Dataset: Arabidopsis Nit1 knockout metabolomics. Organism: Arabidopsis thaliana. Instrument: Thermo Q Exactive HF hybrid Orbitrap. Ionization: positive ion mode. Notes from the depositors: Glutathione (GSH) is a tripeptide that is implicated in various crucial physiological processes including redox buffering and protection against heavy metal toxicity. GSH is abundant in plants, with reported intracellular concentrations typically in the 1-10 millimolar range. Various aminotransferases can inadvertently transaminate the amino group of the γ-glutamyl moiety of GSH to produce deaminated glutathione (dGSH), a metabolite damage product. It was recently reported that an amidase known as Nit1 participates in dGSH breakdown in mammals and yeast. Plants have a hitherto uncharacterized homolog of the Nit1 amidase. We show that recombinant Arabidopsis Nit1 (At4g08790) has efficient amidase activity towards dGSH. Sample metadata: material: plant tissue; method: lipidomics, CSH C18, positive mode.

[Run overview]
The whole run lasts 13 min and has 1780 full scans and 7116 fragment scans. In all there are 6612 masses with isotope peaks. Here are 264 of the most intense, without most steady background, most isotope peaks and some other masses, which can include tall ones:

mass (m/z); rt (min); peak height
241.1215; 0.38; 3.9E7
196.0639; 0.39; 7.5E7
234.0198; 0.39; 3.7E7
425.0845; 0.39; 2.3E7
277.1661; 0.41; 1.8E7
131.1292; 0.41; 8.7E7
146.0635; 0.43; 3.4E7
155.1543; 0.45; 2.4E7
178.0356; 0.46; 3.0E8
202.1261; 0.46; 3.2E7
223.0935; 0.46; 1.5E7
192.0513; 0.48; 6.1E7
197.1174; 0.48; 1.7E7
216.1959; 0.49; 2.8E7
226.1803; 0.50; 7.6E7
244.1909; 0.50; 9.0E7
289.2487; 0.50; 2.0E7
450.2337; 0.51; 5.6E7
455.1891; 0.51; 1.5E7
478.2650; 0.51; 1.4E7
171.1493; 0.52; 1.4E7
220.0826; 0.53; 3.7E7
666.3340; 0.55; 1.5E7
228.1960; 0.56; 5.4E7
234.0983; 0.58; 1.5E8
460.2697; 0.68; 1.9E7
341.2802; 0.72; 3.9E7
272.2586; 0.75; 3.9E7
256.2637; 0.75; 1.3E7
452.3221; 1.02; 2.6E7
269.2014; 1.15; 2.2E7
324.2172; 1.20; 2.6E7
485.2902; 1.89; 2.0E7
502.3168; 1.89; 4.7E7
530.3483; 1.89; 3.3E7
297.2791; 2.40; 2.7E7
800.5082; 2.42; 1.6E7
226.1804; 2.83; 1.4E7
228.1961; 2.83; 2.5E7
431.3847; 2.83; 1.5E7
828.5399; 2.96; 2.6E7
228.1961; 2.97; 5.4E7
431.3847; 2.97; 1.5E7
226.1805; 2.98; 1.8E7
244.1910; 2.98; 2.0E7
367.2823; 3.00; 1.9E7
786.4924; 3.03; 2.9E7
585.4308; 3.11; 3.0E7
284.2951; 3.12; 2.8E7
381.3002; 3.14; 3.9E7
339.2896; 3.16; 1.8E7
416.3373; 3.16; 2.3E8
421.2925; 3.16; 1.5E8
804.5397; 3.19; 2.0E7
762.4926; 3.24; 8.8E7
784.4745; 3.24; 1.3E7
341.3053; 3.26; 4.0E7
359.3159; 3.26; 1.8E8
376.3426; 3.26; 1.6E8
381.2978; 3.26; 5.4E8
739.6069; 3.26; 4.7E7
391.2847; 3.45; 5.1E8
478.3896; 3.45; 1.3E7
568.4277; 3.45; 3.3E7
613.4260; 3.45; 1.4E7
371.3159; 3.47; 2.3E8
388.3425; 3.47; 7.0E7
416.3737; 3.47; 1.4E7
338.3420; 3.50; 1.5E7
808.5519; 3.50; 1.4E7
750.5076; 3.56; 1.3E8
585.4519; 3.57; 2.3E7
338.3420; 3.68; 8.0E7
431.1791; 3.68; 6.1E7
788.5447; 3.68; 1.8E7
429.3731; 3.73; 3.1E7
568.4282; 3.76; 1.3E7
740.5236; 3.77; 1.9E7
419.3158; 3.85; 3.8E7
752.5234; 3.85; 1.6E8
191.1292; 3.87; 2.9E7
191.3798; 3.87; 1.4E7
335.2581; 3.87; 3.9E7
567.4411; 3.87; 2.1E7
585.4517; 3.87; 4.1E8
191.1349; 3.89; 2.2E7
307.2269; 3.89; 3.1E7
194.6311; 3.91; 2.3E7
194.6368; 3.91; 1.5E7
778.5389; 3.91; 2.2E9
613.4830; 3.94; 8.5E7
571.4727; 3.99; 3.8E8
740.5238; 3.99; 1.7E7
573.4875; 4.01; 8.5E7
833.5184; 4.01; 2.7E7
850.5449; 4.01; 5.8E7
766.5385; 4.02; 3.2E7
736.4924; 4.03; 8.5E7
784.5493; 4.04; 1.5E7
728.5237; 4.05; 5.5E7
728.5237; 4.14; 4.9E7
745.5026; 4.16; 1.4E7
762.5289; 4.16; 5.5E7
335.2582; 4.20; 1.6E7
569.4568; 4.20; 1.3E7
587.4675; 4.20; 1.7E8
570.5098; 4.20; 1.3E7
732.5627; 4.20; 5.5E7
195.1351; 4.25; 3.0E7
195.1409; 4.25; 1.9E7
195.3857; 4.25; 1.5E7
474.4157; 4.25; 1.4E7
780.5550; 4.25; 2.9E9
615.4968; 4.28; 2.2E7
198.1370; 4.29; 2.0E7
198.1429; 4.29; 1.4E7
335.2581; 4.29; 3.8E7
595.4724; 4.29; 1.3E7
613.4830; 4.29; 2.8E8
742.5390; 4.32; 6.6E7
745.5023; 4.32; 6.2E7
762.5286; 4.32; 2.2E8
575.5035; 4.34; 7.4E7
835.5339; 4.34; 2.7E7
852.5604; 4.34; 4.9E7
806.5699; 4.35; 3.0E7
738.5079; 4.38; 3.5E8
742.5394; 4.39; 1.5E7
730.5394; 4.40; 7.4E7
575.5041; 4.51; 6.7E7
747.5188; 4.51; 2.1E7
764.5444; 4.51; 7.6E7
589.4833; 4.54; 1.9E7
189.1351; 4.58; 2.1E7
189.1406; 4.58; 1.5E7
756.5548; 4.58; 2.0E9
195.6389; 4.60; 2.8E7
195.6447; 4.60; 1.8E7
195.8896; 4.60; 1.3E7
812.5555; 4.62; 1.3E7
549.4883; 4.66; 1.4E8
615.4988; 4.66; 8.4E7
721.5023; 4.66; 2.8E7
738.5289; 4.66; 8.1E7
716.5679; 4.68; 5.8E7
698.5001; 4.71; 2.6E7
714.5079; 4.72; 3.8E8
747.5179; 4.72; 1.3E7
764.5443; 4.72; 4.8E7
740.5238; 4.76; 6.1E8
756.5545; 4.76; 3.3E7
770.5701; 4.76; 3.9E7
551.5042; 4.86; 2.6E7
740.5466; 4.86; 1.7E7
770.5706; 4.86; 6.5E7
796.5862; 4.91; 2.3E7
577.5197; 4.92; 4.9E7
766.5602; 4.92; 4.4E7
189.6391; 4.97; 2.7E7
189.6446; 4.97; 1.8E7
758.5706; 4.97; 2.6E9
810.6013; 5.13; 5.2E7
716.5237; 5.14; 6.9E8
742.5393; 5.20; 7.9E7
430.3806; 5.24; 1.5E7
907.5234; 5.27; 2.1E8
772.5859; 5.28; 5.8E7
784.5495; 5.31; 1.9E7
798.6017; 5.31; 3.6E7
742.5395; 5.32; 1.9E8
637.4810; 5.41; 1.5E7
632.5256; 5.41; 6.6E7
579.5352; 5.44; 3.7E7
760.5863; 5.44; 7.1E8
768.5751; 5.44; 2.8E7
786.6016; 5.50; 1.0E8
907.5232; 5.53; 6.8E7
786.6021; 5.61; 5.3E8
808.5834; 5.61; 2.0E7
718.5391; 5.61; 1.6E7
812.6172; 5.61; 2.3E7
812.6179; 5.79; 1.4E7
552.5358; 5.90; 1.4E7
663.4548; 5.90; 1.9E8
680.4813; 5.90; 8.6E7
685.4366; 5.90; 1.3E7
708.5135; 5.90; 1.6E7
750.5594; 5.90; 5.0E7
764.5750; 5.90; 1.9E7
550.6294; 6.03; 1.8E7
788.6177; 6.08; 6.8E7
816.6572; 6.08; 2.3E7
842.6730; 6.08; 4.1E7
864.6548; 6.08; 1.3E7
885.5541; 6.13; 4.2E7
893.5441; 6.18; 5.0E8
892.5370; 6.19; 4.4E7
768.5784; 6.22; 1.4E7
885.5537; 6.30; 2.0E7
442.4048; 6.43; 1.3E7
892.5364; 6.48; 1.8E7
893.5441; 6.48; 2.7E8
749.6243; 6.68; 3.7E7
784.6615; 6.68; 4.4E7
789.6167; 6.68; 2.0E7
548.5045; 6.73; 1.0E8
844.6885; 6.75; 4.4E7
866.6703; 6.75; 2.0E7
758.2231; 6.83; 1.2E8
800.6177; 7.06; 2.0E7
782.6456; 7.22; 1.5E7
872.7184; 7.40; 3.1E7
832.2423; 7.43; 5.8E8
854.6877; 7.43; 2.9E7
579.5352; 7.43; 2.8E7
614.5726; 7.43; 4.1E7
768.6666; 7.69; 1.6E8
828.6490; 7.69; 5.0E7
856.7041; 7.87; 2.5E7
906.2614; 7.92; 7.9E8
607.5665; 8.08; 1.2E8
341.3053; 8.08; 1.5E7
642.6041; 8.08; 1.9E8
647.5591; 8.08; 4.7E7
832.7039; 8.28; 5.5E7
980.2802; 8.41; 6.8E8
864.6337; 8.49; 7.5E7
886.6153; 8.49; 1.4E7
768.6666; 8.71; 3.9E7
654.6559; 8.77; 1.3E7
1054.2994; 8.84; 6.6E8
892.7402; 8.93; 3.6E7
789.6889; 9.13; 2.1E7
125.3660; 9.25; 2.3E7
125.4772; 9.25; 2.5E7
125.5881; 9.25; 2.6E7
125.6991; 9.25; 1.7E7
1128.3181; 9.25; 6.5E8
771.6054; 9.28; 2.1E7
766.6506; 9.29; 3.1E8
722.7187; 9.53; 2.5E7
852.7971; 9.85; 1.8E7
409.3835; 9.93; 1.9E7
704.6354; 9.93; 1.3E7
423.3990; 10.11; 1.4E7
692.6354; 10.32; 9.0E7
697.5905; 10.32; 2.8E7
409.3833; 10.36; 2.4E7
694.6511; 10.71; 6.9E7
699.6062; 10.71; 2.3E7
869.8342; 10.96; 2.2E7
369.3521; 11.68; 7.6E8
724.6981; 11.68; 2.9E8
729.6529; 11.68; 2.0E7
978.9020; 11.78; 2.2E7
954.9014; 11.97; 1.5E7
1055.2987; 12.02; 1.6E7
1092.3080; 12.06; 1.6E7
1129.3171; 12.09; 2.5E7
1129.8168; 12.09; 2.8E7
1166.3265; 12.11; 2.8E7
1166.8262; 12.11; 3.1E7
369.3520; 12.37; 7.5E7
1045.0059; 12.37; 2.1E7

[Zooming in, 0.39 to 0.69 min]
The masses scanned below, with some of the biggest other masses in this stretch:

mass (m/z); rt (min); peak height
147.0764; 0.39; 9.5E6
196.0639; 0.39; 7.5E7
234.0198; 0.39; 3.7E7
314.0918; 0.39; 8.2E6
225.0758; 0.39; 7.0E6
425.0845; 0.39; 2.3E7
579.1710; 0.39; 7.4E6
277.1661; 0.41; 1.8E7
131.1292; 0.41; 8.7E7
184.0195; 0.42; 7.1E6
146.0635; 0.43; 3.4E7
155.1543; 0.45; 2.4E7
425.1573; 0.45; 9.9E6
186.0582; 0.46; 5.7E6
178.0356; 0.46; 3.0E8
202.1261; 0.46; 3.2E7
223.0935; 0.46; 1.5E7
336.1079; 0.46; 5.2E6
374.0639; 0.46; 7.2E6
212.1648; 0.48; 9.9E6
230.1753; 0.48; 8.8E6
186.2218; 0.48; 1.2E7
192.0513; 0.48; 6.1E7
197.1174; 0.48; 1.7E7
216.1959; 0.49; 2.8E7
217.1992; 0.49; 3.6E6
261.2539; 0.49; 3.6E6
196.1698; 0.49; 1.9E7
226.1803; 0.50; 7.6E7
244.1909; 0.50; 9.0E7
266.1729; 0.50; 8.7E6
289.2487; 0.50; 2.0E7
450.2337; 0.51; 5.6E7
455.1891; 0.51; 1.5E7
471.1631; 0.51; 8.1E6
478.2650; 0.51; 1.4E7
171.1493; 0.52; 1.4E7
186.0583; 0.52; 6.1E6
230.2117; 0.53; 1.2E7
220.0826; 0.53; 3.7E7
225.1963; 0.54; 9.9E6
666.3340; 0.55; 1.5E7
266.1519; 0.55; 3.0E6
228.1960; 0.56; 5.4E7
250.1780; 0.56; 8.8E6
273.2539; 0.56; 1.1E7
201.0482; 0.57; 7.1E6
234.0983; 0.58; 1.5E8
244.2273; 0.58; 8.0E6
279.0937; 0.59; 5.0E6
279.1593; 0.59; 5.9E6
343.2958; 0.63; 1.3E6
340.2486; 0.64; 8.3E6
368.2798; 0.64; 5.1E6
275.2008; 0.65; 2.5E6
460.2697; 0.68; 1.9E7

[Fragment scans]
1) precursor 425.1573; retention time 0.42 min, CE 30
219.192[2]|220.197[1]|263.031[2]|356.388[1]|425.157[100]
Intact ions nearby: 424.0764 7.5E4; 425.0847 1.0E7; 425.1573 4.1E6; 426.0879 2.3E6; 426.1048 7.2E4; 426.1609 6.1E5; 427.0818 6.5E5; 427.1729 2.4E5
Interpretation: Tentative composition C22H26NaO7+. A better scan would help confirm this. The spectrum may be mixed.

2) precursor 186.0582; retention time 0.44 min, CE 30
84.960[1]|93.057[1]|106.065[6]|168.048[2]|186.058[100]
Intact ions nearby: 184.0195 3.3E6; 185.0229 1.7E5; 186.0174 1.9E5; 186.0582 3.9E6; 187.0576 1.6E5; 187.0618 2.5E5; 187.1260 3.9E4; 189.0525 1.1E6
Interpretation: Tentative composition C8H12NO2S+. The call may need more than this one scan.
Assigned peaks: 93.057 = C6H7N+•; 106.065 = C7H8N+; 168.048 = C8H10NOS+; 186.058 = precursor

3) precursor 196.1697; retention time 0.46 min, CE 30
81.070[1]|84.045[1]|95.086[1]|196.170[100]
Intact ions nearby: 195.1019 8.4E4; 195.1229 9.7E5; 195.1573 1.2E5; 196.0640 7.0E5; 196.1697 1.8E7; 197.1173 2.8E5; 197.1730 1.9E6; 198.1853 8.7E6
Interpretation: Ion formula C12H22NO+; adduct and structure open.
Assigned peaks: 81.070 = C6H9+; 84.045 = C4H6NO+; 95.086 = C7H11+; 196.170 = precursor

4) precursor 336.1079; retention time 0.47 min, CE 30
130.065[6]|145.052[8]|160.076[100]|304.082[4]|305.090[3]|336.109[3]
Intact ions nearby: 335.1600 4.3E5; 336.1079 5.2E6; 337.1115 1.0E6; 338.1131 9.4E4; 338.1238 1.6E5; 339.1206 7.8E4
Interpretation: [M+H]+ of C16H17NO7; a weak lead is COn1cc(CC2(O)C(=O)OC3C(O)COC32O)c2ccccc21 or something close to it.
Assigned peaks: 130.065 = C9H8N+; 160.076 = C10H10NO+; 336.109 = precursor

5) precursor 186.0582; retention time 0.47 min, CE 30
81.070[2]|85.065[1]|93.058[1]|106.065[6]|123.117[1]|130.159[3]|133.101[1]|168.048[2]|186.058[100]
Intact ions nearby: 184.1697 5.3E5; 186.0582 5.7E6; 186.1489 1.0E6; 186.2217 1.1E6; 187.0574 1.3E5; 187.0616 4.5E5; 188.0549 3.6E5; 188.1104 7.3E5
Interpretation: Losses from the precursor: H2O to 168.048. Fragments with one fitting formula: 106.065 C7H8N+, 85.065 C5H9O+, 81.070 C6H9+.

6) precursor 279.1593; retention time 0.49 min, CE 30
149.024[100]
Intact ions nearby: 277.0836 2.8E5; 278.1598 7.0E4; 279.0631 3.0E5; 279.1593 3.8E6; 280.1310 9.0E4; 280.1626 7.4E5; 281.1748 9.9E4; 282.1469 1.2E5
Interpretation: [M+H]+ of C16H22O4; a weak lead is Dibutyl phthalate, CCCCOC(=O)c1ccccc1C(=O)OCCCC or something close to it.
Assigned peaks: 149.024 = C8H5O3+
Ranked candidates for C16H22O4 [M+H]+: Dibutyl phthalate, CCCCOC(=O)c1ccccc1C(=O)OCCCC (0.47); Diisobutyl phthalate, CC(C)COC(=O)c1ccccc1C(=O)OCC(C)C (0.06); Octyl hydrogen phthalate, CCCCCCCCOC(=O)c1ccccc1C(=O)O (0.05); other (0.42)

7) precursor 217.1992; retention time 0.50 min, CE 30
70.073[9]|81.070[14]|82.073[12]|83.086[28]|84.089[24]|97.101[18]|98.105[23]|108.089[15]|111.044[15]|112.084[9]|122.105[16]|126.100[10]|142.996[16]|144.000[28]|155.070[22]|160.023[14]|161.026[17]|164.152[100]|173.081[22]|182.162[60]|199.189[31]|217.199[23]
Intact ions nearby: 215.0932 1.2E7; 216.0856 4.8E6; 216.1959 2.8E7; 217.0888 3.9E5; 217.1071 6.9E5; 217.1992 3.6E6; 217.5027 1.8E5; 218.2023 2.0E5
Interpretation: Ion formula C12H26NO2+; adduct and structure open. What was isolated is the M+1 isotope of that ion.

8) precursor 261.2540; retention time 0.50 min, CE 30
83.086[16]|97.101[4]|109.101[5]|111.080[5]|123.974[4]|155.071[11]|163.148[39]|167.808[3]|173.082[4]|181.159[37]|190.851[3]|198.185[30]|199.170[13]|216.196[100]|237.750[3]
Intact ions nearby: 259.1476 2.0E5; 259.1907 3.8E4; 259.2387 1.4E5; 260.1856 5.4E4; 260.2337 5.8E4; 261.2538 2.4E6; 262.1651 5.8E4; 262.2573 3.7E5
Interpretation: Tentative composition C14H33N2O2+.
Assigned peaks: 83.086 = C6H11+; 109.101 = C8H13+; 111.080 = C7H11O+; 198.185 = C12H24NO+; 216.196 = C12H26NO2+

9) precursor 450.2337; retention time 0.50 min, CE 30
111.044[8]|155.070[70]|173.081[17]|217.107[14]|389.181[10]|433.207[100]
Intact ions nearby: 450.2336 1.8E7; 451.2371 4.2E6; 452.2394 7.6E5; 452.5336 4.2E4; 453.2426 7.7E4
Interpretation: Likely 1,4,7,14,17,20-hexaoxacyclohexacosane-8,13,21,26-tetrone, O=C1CCCCC(=O)OCCOCCOC(=O)CCCCC(=O)OCCOCCO1 (C20H32O10, [M+NH4]+). Class: Carboxylic acids and derivatives.
Assigned peaks: 111.044 = C6H7O2+; 155.070 = C8H11O3+; 173.081 = C8H13O4+; 217.107 = C10H17O5+; 389.181 = C18H29O9+; 433.207 = C20H33O10+
Ranked candidates for C20H32O10 [M+NH4]+: 1,4,7,14,17,20-hexaoxacyclohexacosane-8,13,21,26-tetrone, O=C1CCCCC(=O)OCCOCCOC(=O)CCCCC(=O)OCCOCCO1 (0.73); other (0.27)

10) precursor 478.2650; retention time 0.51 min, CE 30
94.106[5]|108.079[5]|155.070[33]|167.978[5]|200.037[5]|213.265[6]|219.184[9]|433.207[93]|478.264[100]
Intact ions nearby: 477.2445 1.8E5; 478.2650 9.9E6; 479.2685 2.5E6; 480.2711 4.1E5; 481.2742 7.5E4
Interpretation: Losses from the precursor: C2H7N to 433.207. Formula candidates: C22H40NO10+ 0.75. Under C22H40NO10+: assigned ions: 433.207 C20H33O10+, 167.978 C2H2NO8+, 155.070 C8H11O3+.

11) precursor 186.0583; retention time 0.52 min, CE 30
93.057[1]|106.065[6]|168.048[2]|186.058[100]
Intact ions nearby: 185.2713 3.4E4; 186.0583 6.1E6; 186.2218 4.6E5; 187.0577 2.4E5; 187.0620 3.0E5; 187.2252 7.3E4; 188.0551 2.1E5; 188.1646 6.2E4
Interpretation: Tentative composition C8H12NO2S+. The call may need more than this one scan.
Assigned peaks: 93.057 = C6H7N+•; 106.065 = C7H8N+; 168.048 = C8H10NOS+; 186.058 = precursor

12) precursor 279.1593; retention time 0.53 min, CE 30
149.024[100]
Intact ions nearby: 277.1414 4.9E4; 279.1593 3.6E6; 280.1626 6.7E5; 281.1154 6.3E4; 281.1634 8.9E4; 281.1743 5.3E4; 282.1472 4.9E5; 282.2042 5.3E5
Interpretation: [M+H]+ of C16H22O4; a weak lead is Dibutyl phthalate, CCCCOC(=O)c1ccccc1C(=O)OCCCC or something close to it.
Assigned peaks: 149.024 = C8H5O3+
Ranked candidates for C16H22O4 [M+H]+: Dibutyl phthalate, CCCCOC(=O)c1ccccc1C(=O)OCCCC (0.48); Diisobutyl phthalate, CC(C)COC(=O)c1ccccc1C(=O)OCC(C)C (0.06); Octyl hydrogen phthalate, CCCCCCCCOC(=O)c1ccccc1C(=O)O (0.06); Butyl isobutyl phthalate, CCCCOC(=O)c1ccccc1C(=O)OCC(C)C (0.03); other (0.37)

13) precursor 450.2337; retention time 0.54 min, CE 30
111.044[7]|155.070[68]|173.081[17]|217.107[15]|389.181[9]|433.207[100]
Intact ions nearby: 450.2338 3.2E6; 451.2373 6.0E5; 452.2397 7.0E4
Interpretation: Likely 1,4,7,14,17,20-hexaoxacyclohexacosane-8,13,21,26-tetrone, O=C1CCCCC(=O)OCCOCCOC(=O)CCCCC(=O)OCCOCCO1 (C20H32O10, [M+NH4]+).
Assigned peaks: 111.044 = C6H7O2+; 155.070 = C8H11O3+; 173.081 = C8H13O4+; 217.107 = C10H17O5+; 389.181 = C18H29O9+; 433.207 = C20H33O10+
Ranked candidates for C20H32O10 [M+NH4]+: 1,4,7,14,17,20-hexaoxacyclohexacosane-8,13,21,26-tetrone, O=C1CCCCC(=O)OCCOCCOC(=O)CCCCC(=O)OCCOCCO1 (0.74); other (0.26)

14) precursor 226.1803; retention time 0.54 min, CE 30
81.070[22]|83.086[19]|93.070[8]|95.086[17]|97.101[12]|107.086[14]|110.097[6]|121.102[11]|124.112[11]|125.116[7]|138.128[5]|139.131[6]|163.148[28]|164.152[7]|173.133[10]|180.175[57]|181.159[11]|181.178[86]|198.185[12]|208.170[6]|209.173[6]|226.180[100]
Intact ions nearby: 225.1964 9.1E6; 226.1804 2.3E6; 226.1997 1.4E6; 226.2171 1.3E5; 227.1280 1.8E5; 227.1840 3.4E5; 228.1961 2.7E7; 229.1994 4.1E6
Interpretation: Ion formula C13H24NO2+; adduct and structure open.
Assigned peaks: 81.070 = C6H9+; 83.086 = C6H11+; 93.070 = C7H9+; 95.086 = C7H11+; 97.101 = C7H13+; 107.086 = C8H11+; 110.097 = C7H12N+; 121.102 = C9H13+; 124.112 = C8H14N+; 138.128 = C9H16N+; 163.148 = C12H19+; 173.133 = C13H17+; 180.175 = C12H22N+; 181.159 = C12H21O+; 198.185 = C12H24NO+; 208.170 = C13H22NO+; 226.180 = precursor
Ranked candidates: 13-amino-13-oxotridecanoic acid, NC(=O)CCCCCCCCCCCC(=O)O as [M+H-H2O]+ (in silico) (0.09); azacyclotetradecane-2,14-dione, O=C1CCCCCCCCCCCC(=O)N1 as [M+H]+ (0.03); 12-(methylamino)-12-oxododecanoic acid, CNC(=O)CCCCCCCCCCC(=O)O as [M+H-H2O]+ (0.03); other (0.85)

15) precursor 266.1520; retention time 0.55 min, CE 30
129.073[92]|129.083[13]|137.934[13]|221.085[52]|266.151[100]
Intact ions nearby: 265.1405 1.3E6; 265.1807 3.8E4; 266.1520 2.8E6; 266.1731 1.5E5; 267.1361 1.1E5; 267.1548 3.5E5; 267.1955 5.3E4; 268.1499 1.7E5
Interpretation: Likely siloxane background ion. A better scan would help confirm this.

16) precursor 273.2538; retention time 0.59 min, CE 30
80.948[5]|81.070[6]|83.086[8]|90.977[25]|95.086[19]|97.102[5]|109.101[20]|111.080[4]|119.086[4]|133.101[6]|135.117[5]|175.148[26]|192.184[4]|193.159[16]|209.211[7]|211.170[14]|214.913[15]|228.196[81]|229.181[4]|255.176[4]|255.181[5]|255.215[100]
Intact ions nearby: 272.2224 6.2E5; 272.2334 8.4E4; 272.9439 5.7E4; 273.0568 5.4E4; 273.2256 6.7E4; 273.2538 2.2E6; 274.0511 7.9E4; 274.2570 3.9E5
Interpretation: Tentative composition C15H33N2O2+. This ion alone may not settle the call. Some main peaks are unassigned, so the spectrum may be mixed.

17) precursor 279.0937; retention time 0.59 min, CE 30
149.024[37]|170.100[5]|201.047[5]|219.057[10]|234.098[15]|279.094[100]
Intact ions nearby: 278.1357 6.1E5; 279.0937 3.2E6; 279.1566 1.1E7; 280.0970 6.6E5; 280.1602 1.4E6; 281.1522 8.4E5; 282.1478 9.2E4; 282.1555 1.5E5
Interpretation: Ion formula C18H16OP+; adduct and structure open. The spectrum may be mixed.

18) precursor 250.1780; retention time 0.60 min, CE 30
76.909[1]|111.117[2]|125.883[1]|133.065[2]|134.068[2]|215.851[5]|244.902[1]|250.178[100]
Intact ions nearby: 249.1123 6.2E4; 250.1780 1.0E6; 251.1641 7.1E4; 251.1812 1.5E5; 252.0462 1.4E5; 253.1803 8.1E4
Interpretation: Ion formula C13H25NNaO2+; adduct and structure open. This ion alone may not settle the call.

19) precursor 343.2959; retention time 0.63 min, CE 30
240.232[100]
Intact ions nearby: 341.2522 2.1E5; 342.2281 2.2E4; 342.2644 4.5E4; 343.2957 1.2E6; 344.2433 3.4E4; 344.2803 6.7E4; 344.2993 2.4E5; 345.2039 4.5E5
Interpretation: Ion formula C19H39N2O3+; adduct and structure open.
Assigned peaks: 240.232 = C15H30NO+

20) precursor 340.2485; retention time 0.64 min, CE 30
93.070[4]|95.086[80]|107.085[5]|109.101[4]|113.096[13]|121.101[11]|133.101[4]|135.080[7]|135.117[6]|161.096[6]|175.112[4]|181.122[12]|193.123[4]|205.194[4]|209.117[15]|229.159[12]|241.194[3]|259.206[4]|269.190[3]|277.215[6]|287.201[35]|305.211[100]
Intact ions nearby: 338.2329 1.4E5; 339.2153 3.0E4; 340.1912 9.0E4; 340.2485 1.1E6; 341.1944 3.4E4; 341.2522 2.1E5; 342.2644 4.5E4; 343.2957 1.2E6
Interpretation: Ion formula C19H34NO4+; adduct and structure open.
Assigned peaks: 93.070 = C7H9+; 95.086 = C7H11+; 107.085 = C8H11+; 109.101 = C8H13+; 113.096 = C7H13O+; 121.101 = C9H13+; 135.080 = C9H11O+; 135.117 = C10H15+; 161.096 = C11H13O+; 181.122 = C11H17O2+; 193.123 = C12H17O2+; 209.117 = C12H17O3+; 229.159 = C16H21O+; 287.201 = C19H27O2+; 305.211 = C19H29O3+

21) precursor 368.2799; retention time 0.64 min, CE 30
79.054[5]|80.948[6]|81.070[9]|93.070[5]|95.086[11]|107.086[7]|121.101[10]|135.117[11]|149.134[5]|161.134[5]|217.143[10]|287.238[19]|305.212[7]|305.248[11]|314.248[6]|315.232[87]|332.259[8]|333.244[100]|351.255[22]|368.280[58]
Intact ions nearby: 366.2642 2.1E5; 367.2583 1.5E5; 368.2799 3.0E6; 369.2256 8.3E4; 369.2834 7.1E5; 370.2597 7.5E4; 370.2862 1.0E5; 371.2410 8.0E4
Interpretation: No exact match. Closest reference: Oxandrolone, CC12COC(=O)CC1CCC1C2CCC2(C)C1CCC2(C)O ([M+NH4]+ 324.2533), shifted by +44.0262 (+C2H4O). Likely C21H34O4, observed as [M+NH4]+. Treat the relationship as a lead only.
Assigned peaks: 79.054 = C6H7+; 81.070 = C6H9+; 93.070 = C7H9+; 95.086 = C7H11+; 107.086 = C8H11+; 121.101 = C9H13+; 135.117 = C10H15+; 149.134 = C11H17+; 315.232 = C21H31O2+; 333.244 = C21H33O3+; 368.280 = precursor

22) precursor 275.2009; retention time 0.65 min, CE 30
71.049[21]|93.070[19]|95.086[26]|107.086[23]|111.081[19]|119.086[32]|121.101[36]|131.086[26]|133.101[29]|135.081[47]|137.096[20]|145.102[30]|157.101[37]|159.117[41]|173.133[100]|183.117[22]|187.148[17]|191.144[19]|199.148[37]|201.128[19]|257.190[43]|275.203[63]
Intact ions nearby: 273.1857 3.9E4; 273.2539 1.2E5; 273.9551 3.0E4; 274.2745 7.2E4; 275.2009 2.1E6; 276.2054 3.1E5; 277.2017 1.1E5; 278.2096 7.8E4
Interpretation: [M+H]+ of C18H26O2. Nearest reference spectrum Nandrolone, CC12CCC3C4CCC(=O)C=C4CCC3C1CCC2O; the fit is partial, so an isomer is as likely. The spectrum does not separate it from (5alpha)-Estrane-3,17-dione (CC12CCC3C4CCC(=O)CC4CCC3C1CCC2=O).
Assigned peaks: 93.070 = C7H9+; 95.086 = C7H11+; 107.086 = C8H11+; 119.086 = C9H11+; 121.101 = C9H13+; 131.086 = C10H11+; 133.101 = C10H13+; 135.081 = C9H11O+; 145.102 = C11H13+; 157.101 = C12H13+; 159.117 = C12H15+; 173.133 = C13H17+; 187.148 = C14H19+; 199.148 = C15H19+; 201.128 = C14H17O+; 257.190 = C18H25O+; 275.203 = precursor

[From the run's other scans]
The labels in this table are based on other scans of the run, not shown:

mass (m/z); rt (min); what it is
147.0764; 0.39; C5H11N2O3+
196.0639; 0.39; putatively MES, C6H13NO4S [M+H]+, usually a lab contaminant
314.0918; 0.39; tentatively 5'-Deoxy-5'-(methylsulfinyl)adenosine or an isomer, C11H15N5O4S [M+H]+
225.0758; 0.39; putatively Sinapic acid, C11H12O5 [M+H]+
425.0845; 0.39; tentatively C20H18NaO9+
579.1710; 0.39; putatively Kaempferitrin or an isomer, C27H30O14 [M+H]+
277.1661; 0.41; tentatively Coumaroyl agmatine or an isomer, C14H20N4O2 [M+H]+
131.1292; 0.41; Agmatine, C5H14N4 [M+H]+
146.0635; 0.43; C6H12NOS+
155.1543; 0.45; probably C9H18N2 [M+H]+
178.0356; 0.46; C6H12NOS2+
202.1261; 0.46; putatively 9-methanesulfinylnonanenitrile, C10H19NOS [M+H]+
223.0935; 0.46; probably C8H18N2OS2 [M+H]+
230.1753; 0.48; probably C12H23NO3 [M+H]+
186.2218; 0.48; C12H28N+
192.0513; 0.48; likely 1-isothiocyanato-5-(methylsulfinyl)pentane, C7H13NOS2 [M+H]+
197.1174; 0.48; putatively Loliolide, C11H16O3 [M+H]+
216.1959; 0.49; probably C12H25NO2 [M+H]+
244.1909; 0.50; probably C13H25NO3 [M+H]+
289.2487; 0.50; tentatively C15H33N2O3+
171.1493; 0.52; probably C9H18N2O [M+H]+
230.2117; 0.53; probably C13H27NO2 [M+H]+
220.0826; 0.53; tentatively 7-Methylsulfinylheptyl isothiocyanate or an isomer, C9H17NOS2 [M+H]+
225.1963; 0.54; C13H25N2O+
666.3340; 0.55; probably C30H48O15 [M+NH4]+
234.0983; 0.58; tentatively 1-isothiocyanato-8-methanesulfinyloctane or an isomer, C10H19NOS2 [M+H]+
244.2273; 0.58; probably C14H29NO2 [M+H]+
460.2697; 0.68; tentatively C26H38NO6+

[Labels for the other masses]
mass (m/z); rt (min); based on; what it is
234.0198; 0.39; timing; probably [M+K]+ of the molecule that gives 196.0639 (putatively MES), usually a lab contaminant
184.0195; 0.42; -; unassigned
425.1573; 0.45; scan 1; tentatively C22H26NaO7+ (the spectrum may be mixed)
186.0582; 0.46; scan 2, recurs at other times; tentatively C8H12NO2S+ (perhaps background, or a peak's tail)
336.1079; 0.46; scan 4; tentatively COn1cc(CC2(O)C(=O)OC3C(O)COC32O)c2ccccc21 or an isomer, C16H17NO7 [M+H]+
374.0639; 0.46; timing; probably [M+K]+ of the molecule that gives 336.1079 (tentatively COn1cc(CC2(O)C(=O)OC3C(O)COC32O)c2ccccc21 or an isomer)
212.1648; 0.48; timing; probably [M+H-H2O]+ of the molecule that gives 230.1753 (C12H23NO3)
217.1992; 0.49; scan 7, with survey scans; probably an isotope peak of 216.1959
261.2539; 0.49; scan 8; tentatively C14H33N2O2+
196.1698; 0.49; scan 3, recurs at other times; C12H22NO+ (perhaps background, or a peak's tail)
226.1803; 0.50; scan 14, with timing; probably [M+H-H2O]+ of the molecule that gives 244.1909 (C13H25NO3)
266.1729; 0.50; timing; probably [M+Na]+ of the molecule that gives 244.1909 (C13H25NO3)
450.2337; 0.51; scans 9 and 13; likely 1,4,7,14,17,20-hexaoxacyclohexacosane-8,13,21,26-tetrone, C20H32O10 [M+NH4]+, usually a lab contaminant
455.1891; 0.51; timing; probably [M+Na]+ of the molecule that gives 450.2337 (C20H32O10), usually a lab contaminant
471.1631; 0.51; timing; probably [M+K]+ of the molecule that gives 450.2337 (C20H32O10), usually a lab contaminant
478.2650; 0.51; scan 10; unassigned
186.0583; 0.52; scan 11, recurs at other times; tentatively C8H12NO2S+ (perhaps background, or a peak's tail)
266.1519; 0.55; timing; probably [M+K]+ of the molecule that gives 250.1780 (C13H25NO2)
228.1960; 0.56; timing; probably [M+H]+ of the molecule that gives 250.1780 (C13H25NO2)
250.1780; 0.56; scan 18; probably C13H25NNaO2+, which with 228.1960 and 266.1519 fits [M+Na]+ of C13H25NO2
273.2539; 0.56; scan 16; tentatively C15H33N2O2+ (the spectrum may be mixed)
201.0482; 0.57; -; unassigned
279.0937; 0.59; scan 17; probably C18H16OP+ (the spectrum may be mixed)
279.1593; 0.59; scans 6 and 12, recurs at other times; tentatively Dibutyl phthalate or an isomer, C16H22O4 [M+H]+, usually a lab contaminant (perhaps background, or a peak's tail)
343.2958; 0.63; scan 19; C19H39N2O3+
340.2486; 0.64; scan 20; C19H34NO4+
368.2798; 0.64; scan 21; probably C21H34O4 [M+NH4]+
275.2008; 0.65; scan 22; tentatively Nandrolone or an isomer, C18H26O2 [M+H]+

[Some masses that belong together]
- At 0.39 min, 2 masses probably come from one molecule, putatively MES (C6H13NO4S), usually a lab contaminant: 196.0639 [M+H]+ and 234.0198 [M+K]+.
- At 0.46 min, 2 masses probably come from one molecule, tentatively COn1cc(CC2(O)C(=O)OC3C(O)COC32O)c2ccccc21 or an isomer (C16H17NO7): 336.1079 [M+H]+ and 374.0639 [M+K]+.
- At 0.48 min, 2 masses probably come from one molecule, C12H23NO3: 230.1753 [M+H]+ and 212.1648 [M+H-H2O]+.
- At 0.50 min, 3 masses probably come from one molecule, C13H25NO3: 244.1909 [M+H]+, 266.1729 [M+Na]+ and 226.1803 [M+H-H2O]+.
- At 0.51 min, 3 masses probably come from one molecule, likely 1,4,7,14,17,20-hexaoxacyclohexacosane-8,13,21,26-tetrone (C20H32O10), usually a lab contaminant: 450.2337 [M+NH4]+, 455.1891 [M+Na]+ and 471.1631 [M+K]+.
- At 0.56 min, 3 masses probably come from one molecule, C13H25NO2: 250.1780 [M+Na]+, 228.1960 [M+H]+ and 266.1519 [M+K]+.